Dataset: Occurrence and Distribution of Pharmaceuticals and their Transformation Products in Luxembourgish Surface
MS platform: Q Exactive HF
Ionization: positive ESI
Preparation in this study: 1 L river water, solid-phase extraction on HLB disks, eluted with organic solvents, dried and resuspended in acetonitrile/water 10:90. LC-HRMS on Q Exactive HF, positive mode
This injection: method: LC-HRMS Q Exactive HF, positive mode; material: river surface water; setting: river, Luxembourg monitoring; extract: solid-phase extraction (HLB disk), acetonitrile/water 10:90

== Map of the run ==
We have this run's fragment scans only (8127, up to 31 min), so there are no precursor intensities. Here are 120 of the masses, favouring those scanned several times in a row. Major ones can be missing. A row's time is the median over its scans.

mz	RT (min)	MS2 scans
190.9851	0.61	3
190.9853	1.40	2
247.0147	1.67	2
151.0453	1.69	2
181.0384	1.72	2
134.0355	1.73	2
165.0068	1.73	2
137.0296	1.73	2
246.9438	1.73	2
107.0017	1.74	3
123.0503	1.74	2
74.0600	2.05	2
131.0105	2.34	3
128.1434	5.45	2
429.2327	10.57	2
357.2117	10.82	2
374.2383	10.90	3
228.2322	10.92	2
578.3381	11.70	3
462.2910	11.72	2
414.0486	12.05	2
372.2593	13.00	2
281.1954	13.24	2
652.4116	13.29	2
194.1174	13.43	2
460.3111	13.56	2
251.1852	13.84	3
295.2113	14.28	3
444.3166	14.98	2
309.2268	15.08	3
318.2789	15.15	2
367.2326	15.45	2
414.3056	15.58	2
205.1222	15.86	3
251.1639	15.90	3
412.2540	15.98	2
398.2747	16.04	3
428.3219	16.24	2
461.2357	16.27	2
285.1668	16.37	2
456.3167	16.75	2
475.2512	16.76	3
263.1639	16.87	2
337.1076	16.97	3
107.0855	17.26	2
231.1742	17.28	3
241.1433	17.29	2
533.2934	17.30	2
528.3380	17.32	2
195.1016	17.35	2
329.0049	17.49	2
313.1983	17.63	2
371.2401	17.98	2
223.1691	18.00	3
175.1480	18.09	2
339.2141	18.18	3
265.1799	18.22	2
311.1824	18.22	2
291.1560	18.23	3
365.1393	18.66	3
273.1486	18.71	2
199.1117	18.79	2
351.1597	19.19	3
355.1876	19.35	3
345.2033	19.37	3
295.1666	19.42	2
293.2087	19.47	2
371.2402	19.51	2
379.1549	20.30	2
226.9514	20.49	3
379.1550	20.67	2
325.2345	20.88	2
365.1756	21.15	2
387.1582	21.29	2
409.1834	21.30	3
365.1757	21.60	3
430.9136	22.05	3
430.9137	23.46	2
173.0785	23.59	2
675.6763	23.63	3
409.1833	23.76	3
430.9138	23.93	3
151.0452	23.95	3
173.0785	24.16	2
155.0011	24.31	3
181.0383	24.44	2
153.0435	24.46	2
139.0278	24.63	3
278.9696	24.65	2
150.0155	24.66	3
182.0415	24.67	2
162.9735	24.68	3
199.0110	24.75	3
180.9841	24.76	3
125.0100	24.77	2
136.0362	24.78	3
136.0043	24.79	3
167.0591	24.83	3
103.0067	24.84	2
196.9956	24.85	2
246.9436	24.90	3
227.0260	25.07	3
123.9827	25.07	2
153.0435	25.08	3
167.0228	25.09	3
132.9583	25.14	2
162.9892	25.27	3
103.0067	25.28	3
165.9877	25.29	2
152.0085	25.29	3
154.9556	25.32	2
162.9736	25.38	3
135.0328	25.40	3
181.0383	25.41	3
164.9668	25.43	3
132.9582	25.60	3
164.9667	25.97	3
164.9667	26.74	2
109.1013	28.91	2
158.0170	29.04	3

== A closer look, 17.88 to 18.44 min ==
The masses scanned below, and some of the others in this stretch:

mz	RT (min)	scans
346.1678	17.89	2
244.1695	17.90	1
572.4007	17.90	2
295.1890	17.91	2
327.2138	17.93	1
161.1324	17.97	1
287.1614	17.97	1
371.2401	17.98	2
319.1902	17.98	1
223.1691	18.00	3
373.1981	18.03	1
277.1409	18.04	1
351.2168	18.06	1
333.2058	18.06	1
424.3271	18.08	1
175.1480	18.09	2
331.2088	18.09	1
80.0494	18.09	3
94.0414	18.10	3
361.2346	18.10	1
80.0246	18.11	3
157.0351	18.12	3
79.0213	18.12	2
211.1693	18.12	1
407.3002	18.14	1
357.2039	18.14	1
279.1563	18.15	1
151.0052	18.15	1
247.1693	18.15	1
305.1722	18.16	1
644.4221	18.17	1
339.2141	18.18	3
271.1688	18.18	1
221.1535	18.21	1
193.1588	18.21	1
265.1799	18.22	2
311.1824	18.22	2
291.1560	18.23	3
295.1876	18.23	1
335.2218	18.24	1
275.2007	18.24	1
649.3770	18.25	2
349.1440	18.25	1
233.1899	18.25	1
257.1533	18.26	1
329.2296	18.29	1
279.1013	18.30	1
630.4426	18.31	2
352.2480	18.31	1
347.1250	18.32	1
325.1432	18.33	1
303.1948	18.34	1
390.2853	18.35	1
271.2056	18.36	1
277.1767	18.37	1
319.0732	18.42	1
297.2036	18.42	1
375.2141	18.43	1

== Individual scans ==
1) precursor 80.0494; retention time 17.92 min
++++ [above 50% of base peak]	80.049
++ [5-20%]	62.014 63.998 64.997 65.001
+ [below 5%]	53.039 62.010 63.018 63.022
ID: Best ion formula, uncertain: C5H6N+.

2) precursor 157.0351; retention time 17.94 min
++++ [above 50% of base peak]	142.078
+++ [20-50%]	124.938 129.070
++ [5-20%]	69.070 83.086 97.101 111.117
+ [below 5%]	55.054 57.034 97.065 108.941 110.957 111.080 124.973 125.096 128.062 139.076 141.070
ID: Best ion formula, uncertain: C4H13O2S2+. This ion alone may not settle the call.

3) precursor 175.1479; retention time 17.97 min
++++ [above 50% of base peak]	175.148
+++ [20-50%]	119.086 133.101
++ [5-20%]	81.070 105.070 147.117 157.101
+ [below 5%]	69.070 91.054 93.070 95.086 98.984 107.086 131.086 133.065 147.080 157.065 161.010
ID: Ion formula C13H19+; adduct and structure open. Estimated probability 1.00.
Peak formulas, by exact mass: 175.148 C13H19+ (precursor); 147.117 C11H15+ loss of C2H4; 133.101 C10H13+ loss of C3H6; 131.086 C10H11+ loss of C3H8; 119.086 C9H11+ loss of C4H8; 107.086 C8H11+ loss of C5H8; 105.070 C8H9+ loss of C5H10; 95.086 C7H11+ loss of C6H8; 93.070 C7H9+ loss of C6H10; 91.054 C7H7+ loss of C6H12; 81.070 C6H9+ loss of C7H10; 69.070 C5H9+ loss of C8H10
Candidates for C13H20O [M+H-H2O]+, with the chance of each: 2,5,5-trimethyl-1,3,6,7-tetrahydronaphthalen-2-ol, CC1(O)CC=C2C(=CCCC2(C)C)C1 (0.12); CC1=CC2=CC(O)CC(C)(C)C2CC1 (in silico) (0.03); something else (0.85)

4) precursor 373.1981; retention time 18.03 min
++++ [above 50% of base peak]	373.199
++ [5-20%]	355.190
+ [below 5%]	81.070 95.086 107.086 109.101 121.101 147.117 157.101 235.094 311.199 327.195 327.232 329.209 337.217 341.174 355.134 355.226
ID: Best ion formula, uncertain: C20H30NaO5+. Estimated probability 0.83.
Peak formulas, by exact mass: 373.199 C20H30NaO5+ (precursor); 355.190 C20H28NaO4+ loss of H2O; 341.174 C19H26NaO4+ loss of CH4O; 329.209 C19H30NaO3+ loss of CO2; 311.199 C19H28NaO2+ loss of CH2O3; 235.094 C11H16NaO4+ loss of C9H14O; 157.101 C12H13+; 147.117 C11H15+; 121.101 C9H13+; 109.101 C8H13+; 107.086 C8H11+; 95.086 C7H11+; 81.070 C6H9+

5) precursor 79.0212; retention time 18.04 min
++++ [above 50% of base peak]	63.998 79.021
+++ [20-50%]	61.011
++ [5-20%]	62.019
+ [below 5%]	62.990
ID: [M+H]+ of C2H6OS: Dimethyl sulfoxide, C[S+](C)[O-]. Estimated probability 0.90.
Peak formulas, by exact mass: 79.021 C2H7OS+ (precursor); 61.011 C2H5S+ loss of H2O
Candidates for C2H6OS [M+H]+, with the chance of each: Dimethyl sulfoxide, C[S+](C)[O-] (0.90); something else (0.10)

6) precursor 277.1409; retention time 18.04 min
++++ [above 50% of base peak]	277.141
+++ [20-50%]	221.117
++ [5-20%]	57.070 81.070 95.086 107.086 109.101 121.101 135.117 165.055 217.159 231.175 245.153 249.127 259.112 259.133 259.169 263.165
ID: Ion formula C14H22NaO4+; adduct and structure open. This ion alone may not settle the call. Estimated probability 0.98.
Peak formulas, by exact mass: 277.141 C14H22NaO4+ (precursor); 221.117 C13H17O3+; 165.055 C9H9O3+; 135.117 C10H15+ loss of C4H7NaO4; 121.101 C9H13+ loss of C5H9NaO4; 109.101 C8H13+ loss of C6H9NaO4; 107.086 C8H11+ loss of C6H11NaO4; 95.086 C7H11+ loss of C7H11NaO4; 81.070 C6H9+ loss of C8H13NaO4; 57.070 C4H9+

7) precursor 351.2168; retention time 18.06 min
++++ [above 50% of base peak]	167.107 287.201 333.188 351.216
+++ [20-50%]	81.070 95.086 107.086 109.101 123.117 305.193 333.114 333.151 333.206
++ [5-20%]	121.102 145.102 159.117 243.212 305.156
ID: Likely formula C20H30O5 ([M+H]+, ion C20H31O5+). Estimated probability 0.93.
Peak formulas, by exact mass: 351.216 C20H31O5+ (precursor); 333.206 C20H29O4+ loss of H2O; 287.201 C19H27O2+ loss of CH2O2 + H2O; 243.212 C18H27+ loss of C2H4O5; 167.107 C10H15O2+ loss of C10H16O3; 159.117 C12H15+ loss of C8H16O5; 145.102 C11H13+; 123.117 C9H15+; 121.102 C9H13+; 109.101 C8H13+; 107.086 C8H11+; 95.086 C7H11+; 81.070 C6H9+

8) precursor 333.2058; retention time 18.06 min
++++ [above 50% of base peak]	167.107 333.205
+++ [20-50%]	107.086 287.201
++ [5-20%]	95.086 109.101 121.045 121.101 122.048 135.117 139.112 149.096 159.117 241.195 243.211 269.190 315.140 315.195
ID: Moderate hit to 9-hydroxy-7-(2-hydroxypropan-2-yl)-1,4a-dimethyl-2,3,4,9,10,10a-hexahydrophenanthrene-1-carboxylic acid, CC(C)(O)c1ccc2c(c1)C(O)CC1C(C)(C(=O)O)CCCC21C; C20H28O4 as [M+H]+. The formula is firmer than the structure.
Peak formulas, by exact mass: 333.205 C20H29O4+ (precursor); 315.195 C20H27O3+ loss of H2O; 287.201 C19H27O2+ loss of CH2O2; 269.190 C19H25O+ loss of CH2O2 + H2O; 243.211 C18H27+ loss of C2H2O4; 241.195 C18H25+ loss of C2H4O4; 167.107 C10H15O2+ loss of C10H14O2; 159.117 C12H15+ loss of C8H14O4; 149.096 C10H13O+ loss of C10H16O3; 139.112 C9H15O+ loss of C11H14O3; 135.117 C10H15+ loss of C10H14O4; 121.101 C9H13+; 109.101 C8H13+; 107.086 C8H11+; 95.086 C7H11+

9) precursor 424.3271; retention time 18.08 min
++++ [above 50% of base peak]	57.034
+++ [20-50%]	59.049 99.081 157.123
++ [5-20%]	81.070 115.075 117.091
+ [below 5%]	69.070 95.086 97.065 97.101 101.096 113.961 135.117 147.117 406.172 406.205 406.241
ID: [M+NH4]+ of C21H42O7; best candidate, uncertain: C=CCOCC(C)OCC(C)OCC(C)OCC(C)OCC(C)OCC(C)O. Estimated probability 0.61.
Peak formulas, by exact mass: 157.123 C9H17O2+; 117.091 C6H13O2+; 115.075 C6H11O2+; 99.081 C6H11O+; 81.070 C6H9+; 59.049 C3H7O+; 57.034 C3H5O+
Candidates for C21H42O7 [M+NH4]+, with the chance of each: C=CCOCC(C)OCC(C)OCC(C)OCC(C)OCC(C)OCC(C)O (0.61); C=CCOC(C)COC(C)COC(C)COC(C)COC(C)COC(C)CO (in silico) (0.03); something else (0.36)

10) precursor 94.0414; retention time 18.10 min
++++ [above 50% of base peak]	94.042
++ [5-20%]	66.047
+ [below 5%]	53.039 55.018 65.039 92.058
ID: Mass differences fit CO to 66.047. Small ions: 65.039 C5H5+. Formula: undetermined. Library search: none.

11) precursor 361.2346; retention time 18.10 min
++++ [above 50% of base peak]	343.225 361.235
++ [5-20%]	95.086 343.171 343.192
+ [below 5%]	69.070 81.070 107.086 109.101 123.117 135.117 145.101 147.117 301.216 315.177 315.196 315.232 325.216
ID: Likely formula C20H34O4 ([M+Na]+, ion C20H34NaO4+). Estimated probability 0.99.
Peak formulas, by exact mass: 361.235 C20H34NaO4+ (precursor); 343.225 C20H32NaO3+ loss of H2O; 301.216 C20H29O2+; 147.117 C11H15+; 145.101 C11H13+; 135.117 C10H15+; 123.117 C9H15+; 109.101 C8H13+; 107.086 C8H11+; 95.086 C7H11+; 81.070 C6H9+; 69.070 C5H9+

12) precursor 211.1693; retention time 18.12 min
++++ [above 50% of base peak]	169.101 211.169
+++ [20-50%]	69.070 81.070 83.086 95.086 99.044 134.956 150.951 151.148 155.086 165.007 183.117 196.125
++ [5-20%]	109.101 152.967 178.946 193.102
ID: Best ion formula, uncertain: C13H23O2+.

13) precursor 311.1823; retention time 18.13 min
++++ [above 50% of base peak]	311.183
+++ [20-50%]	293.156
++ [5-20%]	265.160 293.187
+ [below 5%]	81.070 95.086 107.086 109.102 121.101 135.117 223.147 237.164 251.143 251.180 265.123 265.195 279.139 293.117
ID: Small ions: 135.117 C10H15+, 121.101 C9H13+, 109.102 C8H13+, 107.086 C8H11+, 95.086 C7H11+, 81.070 C6H9+. Formula: undetermined. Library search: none.

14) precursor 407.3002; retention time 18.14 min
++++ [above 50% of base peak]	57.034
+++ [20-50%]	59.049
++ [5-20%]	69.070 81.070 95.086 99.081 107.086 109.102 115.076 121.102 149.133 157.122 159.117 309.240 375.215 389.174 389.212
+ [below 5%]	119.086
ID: Elutes with scan 9, and the two masses fit one molecule, C21H42O7, as [M+NH4]+ there and [M+H]+ here. That would make the ion C21H43O7+.
Peak formulas, by exact mass: 159.117 C12H15+; 157.122 C9H17O2+; 149.133 C11H17+; 121.102 C9H13+; 119.086 C9H11+; 115.076 C6H11O2+; 109.102 C8H13+; 107.086 C8H11+; 99.081 C6H11O+; 95.086 C7H11+; 81.070 C6H9+; 69.070 C5H9+; 59.049 C3H7O+; 57.034 C3H5O+

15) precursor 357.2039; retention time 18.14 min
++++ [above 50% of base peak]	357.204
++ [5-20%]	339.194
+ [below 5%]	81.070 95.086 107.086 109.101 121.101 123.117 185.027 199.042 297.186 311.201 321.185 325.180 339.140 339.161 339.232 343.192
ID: Likely formula C20H30O4 ([M+Na]+, ion C20H30NaO4+). Estimated probability 0.93.
Peak formulas, by exact mass: 357.204 C20H30NaO4+ (precursor); 339.194 C20H28NaO3+ loss of H2O; 297.186 C20H25O2+; 123.117 C9H15+; 121.101 C9H13+; 109.101 C8H13+; 107.086 C8H11+; 95.086 C7H11+; 81.070 C6H9+

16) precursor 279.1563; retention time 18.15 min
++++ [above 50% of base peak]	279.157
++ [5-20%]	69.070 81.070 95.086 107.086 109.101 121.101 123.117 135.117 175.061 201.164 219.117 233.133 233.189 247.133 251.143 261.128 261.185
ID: Ion formula C14H24NaO4+; adduct and structure open. This ion alone may not settle the call.

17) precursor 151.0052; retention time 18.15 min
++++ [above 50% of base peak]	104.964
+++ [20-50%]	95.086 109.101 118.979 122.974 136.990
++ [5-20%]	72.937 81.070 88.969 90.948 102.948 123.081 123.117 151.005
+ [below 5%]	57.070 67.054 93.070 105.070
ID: Reads as inorganic or metal-containing ion. Estimated probability 0.80.

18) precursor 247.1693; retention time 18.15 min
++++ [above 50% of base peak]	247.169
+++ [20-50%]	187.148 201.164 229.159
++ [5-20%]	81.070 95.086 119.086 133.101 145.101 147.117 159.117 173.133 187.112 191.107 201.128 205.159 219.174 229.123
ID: Ion formula C16H23O2+; adduct and structure open. Estimated probability 0.99.
Peak formulas, by exact mass: 247.169 C16H23O2+ (precursor); 229.159 C16H21O+ loss of H2O; 219.174 C15H23O+ loss of CO; 205.159 C14H21O+ loss of C2H2O; 201.164 C15H21+ loss of CH2O2; 201.128 C14H17O+ loss of C2H6O; 191.107 C12H15O2+ loss of C4H8; 187.148 C14H19+ loss of C2H4O2; 187.112 C13H15O+ loss of C3H8O; 173.133 C13H17+ loss of C3H6O2; 159.117 C12H15+ loss of C4H8O2; 147.117 C11H15+ loss of C5H8O2; 145.101 C11H13+ loss of C5H10O2; 133.101 C10H13+ loss of C6H10O2; 119.086 C9H11+ loss of C7H12O2; 95.086 C7H11+ loss of C9H12O2; 81.070 C6H9+ loss of C10H14O2

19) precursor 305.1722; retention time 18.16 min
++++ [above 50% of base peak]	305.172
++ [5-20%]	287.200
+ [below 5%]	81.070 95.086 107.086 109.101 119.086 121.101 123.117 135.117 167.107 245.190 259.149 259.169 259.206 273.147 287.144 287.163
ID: Best ion formula, uncertain: C16H26NaO4+. Estimated probability 0.59.
Peak formulas, by exact mass: 305.172 C16H26NaO4+ (precursor); 287.163 C16H24NaO3+ loss of H2O; 273.147 C15H22NaO3+ loss of CH4O; 167.107 C10H15O2+ loss of C6H11NaO2; 135.117 C10H15+ loss of C6H11NaO4; 123.117 C9H15+ loss of C7H11NaO4; 121.101 C9H13+ loss of C7H13NaO4; 119.086 C9H11+ loss of C7H15NaO4; 109.101 C8H13+ loss of C8H13NaO4; 107.086 C8H11+ loss of C8H15NaO4; 95.086 C7H11+; 81.070 C6H9+

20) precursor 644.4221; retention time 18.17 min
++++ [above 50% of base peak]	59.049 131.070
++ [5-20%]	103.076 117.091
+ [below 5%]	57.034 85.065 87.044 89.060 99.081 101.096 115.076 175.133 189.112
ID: Likely formula C30H58O13 ([M+NH4]+, ion C30H62NO13+). Estimated probability 0.89.
Peak formulas, by exact mass: 131.070 C6H11O3+; 117.091 C6H13O2+; 103.076 C5H11O2+; 59.049 C3H7O+

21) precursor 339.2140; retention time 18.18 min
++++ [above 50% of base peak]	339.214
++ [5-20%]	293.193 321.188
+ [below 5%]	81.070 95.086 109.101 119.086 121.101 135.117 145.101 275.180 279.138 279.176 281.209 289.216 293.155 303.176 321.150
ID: Small ions: 145.101 C11H13+, 135.117 C10H15+, 121.101 C9H13+, 119.086 C9H11+, 109.101 C8H13+, 95.086 C7H11+, 81.070 C6H9+. Formula: undetermined. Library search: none.

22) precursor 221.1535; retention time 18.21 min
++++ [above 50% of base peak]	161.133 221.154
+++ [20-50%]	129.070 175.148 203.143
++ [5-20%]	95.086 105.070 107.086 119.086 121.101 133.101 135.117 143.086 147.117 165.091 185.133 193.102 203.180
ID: Ion formula C14H21O2+; adduct and structure open. Estimated probability 1.00.
Peak formulas, by exact mass: 221.154 C14H21O2+ (precursor); 203.143 C14H19O+ loss of H2O; 185.133 C14H17+ loss of 2 H2O; 175.148 C13H19+ loss of CH2O2; 165.091 C10H13O2+ loss of C4H8; 161.133 C12H17+ loss of C2H4O2; 147.117 C11H15+ loss of C3H6O2; 143.086 C11H11+; 135.117 C10H15+ loss of C4H6O2; 133.101 C10H13+ loss of C4H8O2; 121.101 C9H13+ loss of C5H8O2; 119.086 C9H11+ loss of C5H10O2; 107.086 C8H11+ loss of C6H10O2; 105.070 C8H9+ loss of C6H12O2; 95.086 C7H11+ loss of C7H10O2

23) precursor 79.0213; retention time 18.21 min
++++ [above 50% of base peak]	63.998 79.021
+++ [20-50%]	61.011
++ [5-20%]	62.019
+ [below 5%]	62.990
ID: [M+H]+ of C2H6OS: Dimethyl sulfoxide, C[S+](C)[O-]. Estimated probability 0.90.
Peak formulas, by exact mass: 79.021 C2H7OS+ (precursor); 61.011 C2H5S+ loss of H2O
Candidates for C2H6OS [M+H]+, with the chance of each: Dimethyl sulfoxide, C[S+](C)[O-] (0.90); something else (0.10)

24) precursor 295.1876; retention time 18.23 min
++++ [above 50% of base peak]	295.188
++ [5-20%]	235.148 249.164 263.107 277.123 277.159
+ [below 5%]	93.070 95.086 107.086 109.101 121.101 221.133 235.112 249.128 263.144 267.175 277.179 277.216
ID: Best ion formula, uncertain: C15H28NaO4+. This ion alone may not settle the call.

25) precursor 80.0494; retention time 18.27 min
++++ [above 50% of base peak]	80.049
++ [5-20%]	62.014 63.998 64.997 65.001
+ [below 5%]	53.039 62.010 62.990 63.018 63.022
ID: Best ion formula, uncertain: C5H6N+.

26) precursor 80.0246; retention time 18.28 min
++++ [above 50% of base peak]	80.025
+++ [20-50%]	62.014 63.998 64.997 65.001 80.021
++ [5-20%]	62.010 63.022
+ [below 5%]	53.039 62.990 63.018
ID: Ion formula C2H7OS+; adduct and structure open. What was isolated is the M+1 isotope of that ion.

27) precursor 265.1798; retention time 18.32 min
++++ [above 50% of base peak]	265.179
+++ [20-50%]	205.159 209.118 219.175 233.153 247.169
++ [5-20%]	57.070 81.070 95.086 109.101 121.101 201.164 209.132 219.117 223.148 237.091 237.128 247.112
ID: Mass differences fit H2O to 247.169, CH2O2 to 219.175, C4H8 to 209.118, C2H4O2 to 205.159. Small ions: 121.101 C9H13+, 109.101 C8H13+, 95.086 C7H11+, 81.070 C6H9+, 57.070 C4H9+. Formula: undetermined. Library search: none.

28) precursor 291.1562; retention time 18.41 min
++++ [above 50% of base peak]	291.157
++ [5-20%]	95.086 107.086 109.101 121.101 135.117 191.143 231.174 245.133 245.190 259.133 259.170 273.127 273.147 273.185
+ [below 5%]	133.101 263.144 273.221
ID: Likely formula C15H24O4 ([M+Na]+, ion C15H24NaO4+). This scan alone may not settle the call. Estimated probability 0.81.
Peak formulas, by exact mass: 291.157 C15H24NaO4+ (precursor); 273.147 C15H22NaO3+ loss of H2O; 191.143 C13H19O+ loss of C2H5NaO3; 135.117 C10H15+ loss of C5H9NaO4; 133.101 C10H13+ loss of C5H11NaO4; 121.101 C9H13+ loss of C6H11NaO4; 109.101 C8H13+ loss of C7H11NaO4; 107.086 C8H11+ loss of C7H13NaO4; 95.086 C7H11+ loss of C8H13NaO4

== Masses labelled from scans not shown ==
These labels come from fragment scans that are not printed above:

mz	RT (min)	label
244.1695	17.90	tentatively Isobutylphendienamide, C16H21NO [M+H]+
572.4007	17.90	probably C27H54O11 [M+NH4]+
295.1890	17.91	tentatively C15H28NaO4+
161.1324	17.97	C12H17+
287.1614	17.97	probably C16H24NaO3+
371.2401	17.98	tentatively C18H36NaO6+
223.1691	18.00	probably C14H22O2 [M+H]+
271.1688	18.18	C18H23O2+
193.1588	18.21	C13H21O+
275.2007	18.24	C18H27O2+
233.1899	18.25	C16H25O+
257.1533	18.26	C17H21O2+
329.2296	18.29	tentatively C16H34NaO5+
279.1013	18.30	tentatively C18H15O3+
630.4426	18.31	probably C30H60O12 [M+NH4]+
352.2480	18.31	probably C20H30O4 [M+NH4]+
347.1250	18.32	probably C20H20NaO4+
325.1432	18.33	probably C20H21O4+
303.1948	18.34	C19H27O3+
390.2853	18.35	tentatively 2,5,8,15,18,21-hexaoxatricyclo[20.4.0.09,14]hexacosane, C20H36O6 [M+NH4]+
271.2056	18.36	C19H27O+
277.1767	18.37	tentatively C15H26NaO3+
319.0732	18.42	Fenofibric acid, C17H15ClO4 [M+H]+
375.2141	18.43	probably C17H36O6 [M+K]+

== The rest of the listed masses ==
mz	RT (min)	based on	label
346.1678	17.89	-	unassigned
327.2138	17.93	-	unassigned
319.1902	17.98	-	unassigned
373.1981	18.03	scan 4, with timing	probably [M+Na]+ of the molecule that gives 351.2168 (C20H30O5)
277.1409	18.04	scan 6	probably C14H22NaO4+
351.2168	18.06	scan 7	probably C20H30O5 [M+H]+
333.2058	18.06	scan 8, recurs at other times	tentatively 9-hydroxy-7-(2-hydroxypropan-2-yl)-1,4a-dimethyl-2,3,4,9,10,10a-hexahydrophenanthrene-1-carboxylic acid or an isomer, C20H28O4 [M+H]+ (perhaps background, or a peak's tail)
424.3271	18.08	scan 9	tentatively C=CCOCC(C)OCC(C)OCC(C)OCC(C)OCC(C)OCC(C)O, C21H42O7 [M+NH4]+, usually a lab contaminant
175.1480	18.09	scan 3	C13H19+
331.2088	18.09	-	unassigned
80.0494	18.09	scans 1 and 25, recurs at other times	tentatively C5H6N+ (perhaps background, or a peak's tail)
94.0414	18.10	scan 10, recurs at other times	unassigned (perhaps background, or a peak's tail)
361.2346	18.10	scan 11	probably C20H34O4 [M+Na]+
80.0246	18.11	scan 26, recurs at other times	perhaps an isotope peak of C2H7OS+ (perhaps background, or a peak's tail)
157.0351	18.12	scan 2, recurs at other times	tentatively C4H13O2S2+ (perhaps background, or a peak's tail)
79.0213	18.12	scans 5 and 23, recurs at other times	Dimethyl sulfoxide, C2H6OS [M+H]+, usually a lab contaminant (perhaps background, or a peak's tail)
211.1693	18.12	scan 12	tentatively C13H23O2+
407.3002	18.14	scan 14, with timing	probably [M+H]+ of the molecule that gives 424.3271 (tentatively C=CCOCC(C)OCC(C)OCC(C)OCC(C)OCC(C)OCC(C)O), usually a lab contaminant
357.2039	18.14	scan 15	probably C20H30O4 [M+Na]+
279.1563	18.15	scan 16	probably C14H24NaO4+
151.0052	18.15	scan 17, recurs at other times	probably an inorganic or metal-containing ion (perhaps background, or a peak's tail)
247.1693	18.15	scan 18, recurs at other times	C16H23O2+ (perhaps background, or a peak's tail)
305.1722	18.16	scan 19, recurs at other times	tentatively C16H26NaO4+ (perhaps background, or a peak's tail)
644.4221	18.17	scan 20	probably C30H58O13 [M+NH4]+
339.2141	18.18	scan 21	unassigned
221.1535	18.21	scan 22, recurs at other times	C14H21O2+ (perhaps background, or a peak's tail)
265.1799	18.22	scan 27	unassigned
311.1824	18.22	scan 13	unassigned
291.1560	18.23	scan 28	probably C15H24O4 [M+Na]+
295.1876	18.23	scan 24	tentatively C15H28NaO4+
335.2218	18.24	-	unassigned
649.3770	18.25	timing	probably [M+Na]+ of the molecule that gives 644.4221 (C30H58O13)
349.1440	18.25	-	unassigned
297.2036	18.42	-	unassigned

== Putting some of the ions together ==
- At 18.06 min, 2 masses probably come from one molecule, C20H30O5: 351.2168 [M+H]+ and 373.1981 [M+Na]+.
- At 18.08 min, 2 masses probably come from one molecule, tentatively C=CCOCC(C)OCC(C)OCC(C)OCC(C)OCC(C)OCC(C)O (C21H42O7), usually a lab contaminant: 424.3271 [M+NH4]+ and 407.3002 [M+H]+.
- At 18.17 min, 2 masses probably come from one molecule, C30H58O13: 644.4221 [M+NH4]+ and 649.3770 [M+Na]+.